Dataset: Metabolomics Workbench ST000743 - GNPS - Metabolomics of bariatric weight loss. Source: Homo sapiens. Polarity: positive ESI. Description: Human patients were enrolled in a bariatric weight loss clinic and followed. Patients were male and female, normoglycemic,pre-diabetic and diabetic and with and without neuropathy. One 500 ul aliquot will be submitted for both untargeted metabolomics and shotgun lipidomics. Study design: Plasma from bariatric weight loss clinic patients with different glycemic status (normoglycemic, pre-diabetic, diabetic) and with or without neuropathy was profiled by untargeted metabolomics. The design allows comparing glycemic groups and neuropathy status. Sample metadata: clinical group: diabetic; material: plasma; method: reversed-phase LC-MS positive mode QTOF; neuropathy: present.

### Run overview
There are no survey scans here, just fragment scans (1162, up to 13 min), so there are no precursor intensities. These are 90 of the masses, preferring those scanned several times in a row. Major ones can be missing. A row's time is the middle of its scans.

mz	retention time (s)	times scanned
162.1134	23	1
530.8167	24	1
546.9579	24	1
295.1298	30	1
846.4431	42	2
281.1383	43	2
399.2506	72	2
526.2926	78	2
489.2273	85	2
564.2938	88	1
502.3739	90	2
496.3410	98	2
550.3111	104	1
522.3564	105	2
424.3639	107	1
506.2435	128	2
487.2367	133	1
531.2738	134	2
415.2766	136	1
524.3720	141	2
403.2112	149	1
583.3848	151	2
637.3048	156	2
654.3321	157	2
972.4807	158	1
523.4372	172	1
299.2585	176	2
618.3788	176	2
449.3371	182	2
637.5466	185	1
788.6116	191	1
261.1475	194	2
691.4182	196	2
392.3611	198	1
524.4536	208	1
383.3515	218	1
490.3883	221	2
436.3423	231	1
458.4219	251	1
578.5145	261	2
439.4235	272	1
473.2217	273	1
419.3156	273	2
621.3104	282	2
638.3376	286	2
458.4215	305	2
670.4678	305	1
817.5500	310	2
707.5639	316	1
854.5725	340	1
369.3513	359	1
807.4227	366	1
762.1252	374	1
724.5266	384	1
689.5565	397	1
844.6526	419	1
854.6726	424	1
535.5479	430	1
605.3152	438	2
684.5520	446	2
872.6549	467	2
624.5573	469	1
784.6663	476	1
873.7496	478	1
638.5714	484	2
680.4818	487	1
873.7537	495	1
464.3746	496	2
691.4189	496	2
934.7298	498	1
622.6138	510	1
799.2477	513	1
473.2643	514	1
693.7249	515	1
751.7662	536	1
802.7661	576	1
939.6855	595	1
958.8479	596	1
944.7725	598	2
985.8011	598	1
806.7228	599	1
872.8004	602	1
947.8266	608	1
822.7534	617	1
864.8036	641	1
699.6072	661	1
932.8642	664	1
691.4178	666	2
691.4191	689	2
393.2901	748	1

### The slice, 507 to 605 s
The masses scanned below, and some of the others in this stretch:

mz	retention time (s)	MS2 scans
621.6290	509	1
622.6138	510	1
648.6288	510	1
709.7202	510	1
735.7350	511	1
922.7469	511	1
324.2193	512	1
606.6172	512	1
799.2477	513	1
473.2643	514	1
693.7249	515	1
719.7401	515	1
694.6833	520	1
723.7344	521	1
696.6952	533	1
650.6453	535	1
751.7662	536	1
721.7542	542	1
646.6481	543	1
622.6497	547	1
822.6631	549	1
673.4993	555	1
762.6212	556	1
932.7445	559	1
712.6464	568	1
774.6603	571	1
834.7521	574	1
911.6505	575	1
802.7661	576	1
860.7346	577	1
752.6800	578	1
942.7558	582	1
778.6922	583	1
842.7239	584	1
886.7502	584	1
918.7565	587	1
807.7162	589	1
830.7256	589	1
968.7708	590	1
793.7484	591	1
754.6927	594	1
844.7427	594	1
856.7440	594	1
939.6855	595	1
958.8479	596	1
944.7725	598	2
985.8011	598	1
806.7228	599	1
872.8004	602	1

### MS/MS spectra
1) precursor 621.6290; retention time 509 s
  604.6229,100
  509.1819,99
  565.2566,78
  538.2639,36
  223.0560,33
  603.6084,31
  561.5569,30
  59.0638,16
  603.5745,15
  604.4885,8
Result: Ion formula C40H81N2O2+; adduct and structure open. Another ion of the same compound would help confirm this.

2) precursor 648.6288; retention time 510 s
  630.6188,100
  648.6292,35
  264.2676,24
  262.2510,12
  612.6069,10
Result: A weak lead: Cer 42:2;O2, C42H81NO3, [M+H]+.
Fragment ions:
  648.6292 C42H82NO3+ precursor
  630.6188 C42H80NO2+
  612.6069 C42H78NO+
  264.2676 C18H34N+

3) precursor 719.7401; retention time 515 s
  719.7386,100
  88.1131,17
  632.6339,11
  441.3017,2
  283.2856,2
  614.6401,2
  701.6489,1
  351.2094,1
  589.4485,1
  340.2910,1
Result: Low-mass fragments fit 88.1131 C5H14N+. Formula candidates: C47H95N2O2+, score 0.36.

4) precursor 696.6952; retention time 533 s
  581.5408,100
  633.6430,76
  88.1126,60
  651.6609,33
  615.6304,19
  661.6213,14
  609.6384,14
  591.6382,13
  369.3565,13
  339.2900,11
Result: Likely inorganic or metal-containing ion. This scan alone may not settle the call.

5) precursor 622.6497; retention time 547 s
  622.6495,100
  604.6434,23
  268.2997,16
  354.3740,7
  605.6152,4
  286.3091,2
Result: Ion formula C41H84NO2+; adduct and structure open. This scan alone may not settle the call.

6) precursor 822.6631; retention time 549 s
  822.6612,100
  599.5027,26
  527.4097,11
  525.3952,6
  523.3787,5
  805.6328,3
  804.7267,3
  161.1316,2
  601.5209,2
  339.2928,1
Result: C52H88NO6+; most likely C52H84O6 as [M+NH4]+. No structure assigned. Class: Glycerolipids.
Fragment ions:
  822.6612 C52H88NO6+ precursor
  805.6328 C52H85O6+
  601.5209 C39H69O4+
  599.5027 C39H67O4+
  527.4097 C34H55O4+
  525.3952 C34H53O4+
  523.3787 C34H51O4+
  161.1316 C12H17+

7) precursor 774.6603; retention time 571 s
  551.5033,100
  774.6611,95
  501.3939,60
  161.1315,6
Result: C48H88NO6+; most likely C48H84O6 as [M+NH4]+. No structure assigned. Class: Glycerolipids.
Fragment ions:
  774.6611 C48H88NO6+ precursor
  551.5033 C35H67O4+
  501.3939 C32H53O4+
  161.1315 C12H17+

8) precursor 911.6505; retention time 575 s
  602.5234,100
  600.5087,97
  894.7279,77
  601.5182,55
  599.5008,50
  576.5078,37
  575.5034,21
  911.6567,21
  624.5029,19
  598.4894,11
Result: Ion formula probably C57H92KO6+.
Fragment ions:
  911.6567 C57H92KO6+ precursor
  624.5029 C43H69K+•
  602.5234 C39H70O4+•
  601.5182 C39H69O4+
  600.5087 C39H68O4+•
  599.5008 C39H67O4+
  598.4894 C41H67K+•
  576.5078 C37H68O4+•
  575.5034 C37H67O4+

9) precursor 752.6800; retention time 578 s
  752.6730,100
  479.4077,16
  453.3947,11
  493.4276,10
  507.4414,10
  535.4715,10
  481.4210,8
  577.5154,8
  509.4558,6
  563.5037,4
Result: Ion formula C46H90NO6+; adduct and structure open. Class: Glycerolipids.
Fragment ions:
  752.6730 C46H90NO6+ precursor
  577.5154 C37H69O4+
  563.5037 C36H67O4+
  535.4715 C34H63O4+
  509.4558 C32H61O4+
  507.4414 C32H59O4+
  493.4276 C31H57O4+
  479.4077 C30H55O4+
  453.3947 C28H53O4+

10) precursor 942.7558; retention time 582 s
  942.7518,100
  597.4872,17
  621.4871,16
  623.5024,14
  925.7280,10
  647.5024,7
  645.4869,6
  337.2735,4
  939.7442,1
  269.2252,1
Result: Level 3: TG 58:11 | C61H96O6 | [M+NH4]+.
Fragment ions:
  942.7518 C61H100NO6+ precursor
  925.7280 C61H97O6+
  647.5024 C43H67O4+
  645.4869 C43H65O4+
  623.5024 C41H67O4+
  621.4871 C41H65O4+
  597.4872 C39H65O4+
  337.2735 C21H37O3+
  269.2252 C20H29+

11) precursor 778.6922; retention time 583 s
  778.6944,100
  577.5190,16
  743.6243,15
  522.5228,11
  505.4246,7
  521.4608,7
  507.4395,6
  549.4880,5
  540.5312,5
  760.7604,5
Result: Ion formula C48H92NO6+; adduct and structure open. Class: Glycerolipids.
Fragment ions:
  778.6944 C48H92NO6+ precursor
  577.5190 C37H69O4+
  549.4880 C35H65O4+
  522.5228 C34H68NO2+
  507.4395 C32H59O4+
  505.4246 C32H57O4+

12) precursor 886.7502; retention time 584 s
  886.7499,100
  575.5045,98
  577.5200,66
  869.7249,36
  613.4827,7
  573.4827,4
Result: Ion formula probably C55H100NO7+.
Fragment ions:
  886.7499 C55H100NO7+ precursor
  869.7249 C55H97O7+
  613.4827 C39H65O5+
  577.5200 C37H69O4+
  575.5045 C37H67O4+

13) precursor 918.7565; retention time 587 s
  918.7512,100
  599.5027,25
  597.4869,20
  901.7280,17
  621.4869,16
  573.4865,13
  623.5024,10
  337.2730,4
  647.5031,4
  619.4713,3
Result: Level 3: TG 56:9 | C59H96O6 | [M+NH4]+.
Fragment ions:
  918.7512 C59H100NO6+ precursor
  901.7280 C59H97O6+
  647.5031 C43H67O4+
  623.5024 C41H67O4+
  621.4869 C41H65O4+
  619.4713 C41H63O4+
  599.5027 C39H67O4+
  597.4869 C39H65O4+
  573.4865 C37H65O4+
  337.2730 C21H37O3+

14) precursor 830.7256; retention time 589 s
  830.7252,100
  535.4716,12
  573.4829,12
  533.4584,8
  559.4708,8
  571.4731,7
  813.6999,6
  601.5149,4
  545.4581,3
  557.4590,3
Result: Level 3: TG 49:4 | C52H92O6 | [M+NH4]+.
Fragment ions:
  830.7252 C52H96NO6+ precursor
  813.6999 C52H93O6+
  601.5149 C39H69O4+
  571.4731 C37H63O4+
  559.4708 C36H63O4+
  557.4590 C36H61O4+
  545.4581 C35H61O4+
  535.4716 C34H63O4+
  533.4584 C34H61O4+

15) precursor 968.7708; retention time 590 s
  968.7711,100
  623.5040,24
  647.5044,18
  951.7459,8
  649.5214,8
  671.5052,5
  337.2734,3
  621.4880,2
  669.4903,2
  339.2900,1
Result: Ion formula C63H102NO6+; adduct and structure open. Class: Glycerolipids.
Fragment ions:
  968.7711 C63H102NO6+ precursor
  951.7459 C63H99O6+
  671.5052 C45H67O4+
  669.4903 C45H65O4+
  647.5044 C43H67O4+
  623.5040 C41H67O4+
  621.4880 C41H65O4+
  339.2900 C21H39O3+
  337.2734 C21H37O3+

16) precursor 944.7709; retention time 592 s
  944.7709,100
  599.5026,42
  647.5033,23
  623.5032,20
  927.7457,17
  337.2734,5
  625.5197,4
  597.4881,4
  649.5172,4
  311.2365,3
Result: triacylglycerol; TG 58:10; C61H98O6; [M+NH4]+.
Fragment ions:
  944.7709 C61H102NO6+ precursor
  927.7457 C61H99O6+
  649.5172 C43H69O4+
  647.5033 C43H67O4+
  625.5197 C41H69O4+
  623.5032 C41H67O4+
  599.5026 C39H67O4+
  597.4881 C39H65O4+
  337.2734 C21H37O3+
  311.2365 C22H31O+

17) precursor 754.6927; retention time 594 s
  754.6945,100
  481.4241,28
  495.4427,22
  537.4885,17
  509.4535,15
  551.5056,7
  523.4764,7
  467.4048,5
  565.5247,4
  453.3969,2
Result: Level 3: TG 43:0 | C46H88O6 | [M+NH4]+.
Fragment ions:
  754.6945 C46H92NO6+ precursor
  551.5056 C35H67O4+
  537.4885 C34H65O4+
  509.4535 C32H61O4+
  495.4427 C31H59O4+
  481.4241 C30H57O4+

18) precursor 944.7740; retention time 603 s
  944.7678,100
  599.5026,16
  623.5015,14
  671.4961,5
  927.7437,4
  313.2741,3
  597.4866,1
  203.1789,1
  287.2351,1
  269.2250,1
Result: C61H102NO6+; most likely C61H98O6 as [M+NH4]+. No structure assigned. Class: Glycerolipids.
Fragment ions:
  944.7678 C61H102NO6+ precursor
  927.7437 C61H99O6+
  623.5015 C41H67O4+
  599.5026 C39H67O4+
  597.4866 C39H65O4+
  313.2741 C19H37O3+
  287.2351 C20H31O+
  269.2250 C20H29+
  203.1789 C15H23+

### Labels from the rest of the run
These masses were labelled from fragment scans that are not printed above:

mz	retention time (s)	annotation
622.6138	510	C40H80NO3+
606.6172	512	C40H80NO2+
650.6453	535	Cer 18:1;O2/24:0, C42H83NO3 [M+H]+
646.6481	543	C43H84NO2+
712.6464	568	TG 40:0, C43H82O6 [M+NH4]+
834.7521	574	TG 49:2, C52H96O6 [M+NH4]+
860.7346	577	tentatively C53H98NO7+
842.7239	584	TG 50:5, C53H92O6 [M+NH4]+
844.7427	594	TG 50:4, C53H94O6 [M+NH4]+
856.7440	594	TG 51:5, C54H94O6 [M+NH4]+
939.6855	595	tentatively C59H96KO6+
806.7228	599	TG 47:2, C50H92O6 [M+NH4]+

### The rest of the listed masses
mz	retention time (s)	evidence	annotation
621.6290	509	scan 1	probably C40H81N2O2+
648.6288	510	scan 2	tentatively Cer 42:2;O2, C42H81NO3 [M+H]+
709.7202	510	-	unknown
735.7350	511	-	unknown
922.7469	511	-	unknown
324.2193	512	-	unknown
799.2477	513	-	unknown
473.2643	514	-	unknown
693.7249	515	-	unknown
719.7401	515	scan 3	unknown
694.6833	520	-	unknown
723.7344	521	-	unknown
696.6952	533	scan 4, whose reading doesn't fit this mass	unknown
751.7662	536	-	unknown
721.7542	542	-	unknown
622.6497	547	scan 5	probably C41H84NO2+
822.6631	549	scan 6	probably C52H84O6 [M+NH4]+
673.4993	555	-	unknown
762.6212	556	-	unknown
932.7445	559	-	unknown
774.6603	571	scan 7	probably C48H84O6 [M+NH4]+
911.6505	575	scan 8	tentatively C57H92KO6+
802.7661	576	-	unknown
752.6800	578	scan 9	C46H90NO6+
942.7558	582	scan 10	TG 58:11, C61H96O6 [M+NH4]+
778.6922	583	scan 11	C48H92NO6+
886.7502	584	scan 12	tentatively C55H100NO7+
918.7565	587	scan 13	TG 56:9, C59H96O6 [M+NH4]+
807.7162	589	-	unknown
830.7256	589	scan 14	TG 49:4, C52H92O6 [M+NH4]+
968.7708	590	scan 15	C63H102NO6+
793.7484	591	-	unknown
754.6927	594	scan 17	TG 43:0, C46H88O6 [M+NH4]+
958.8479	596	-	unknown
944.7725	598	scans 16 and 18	TG 58:10, C61H98O6 [M+NH4]+
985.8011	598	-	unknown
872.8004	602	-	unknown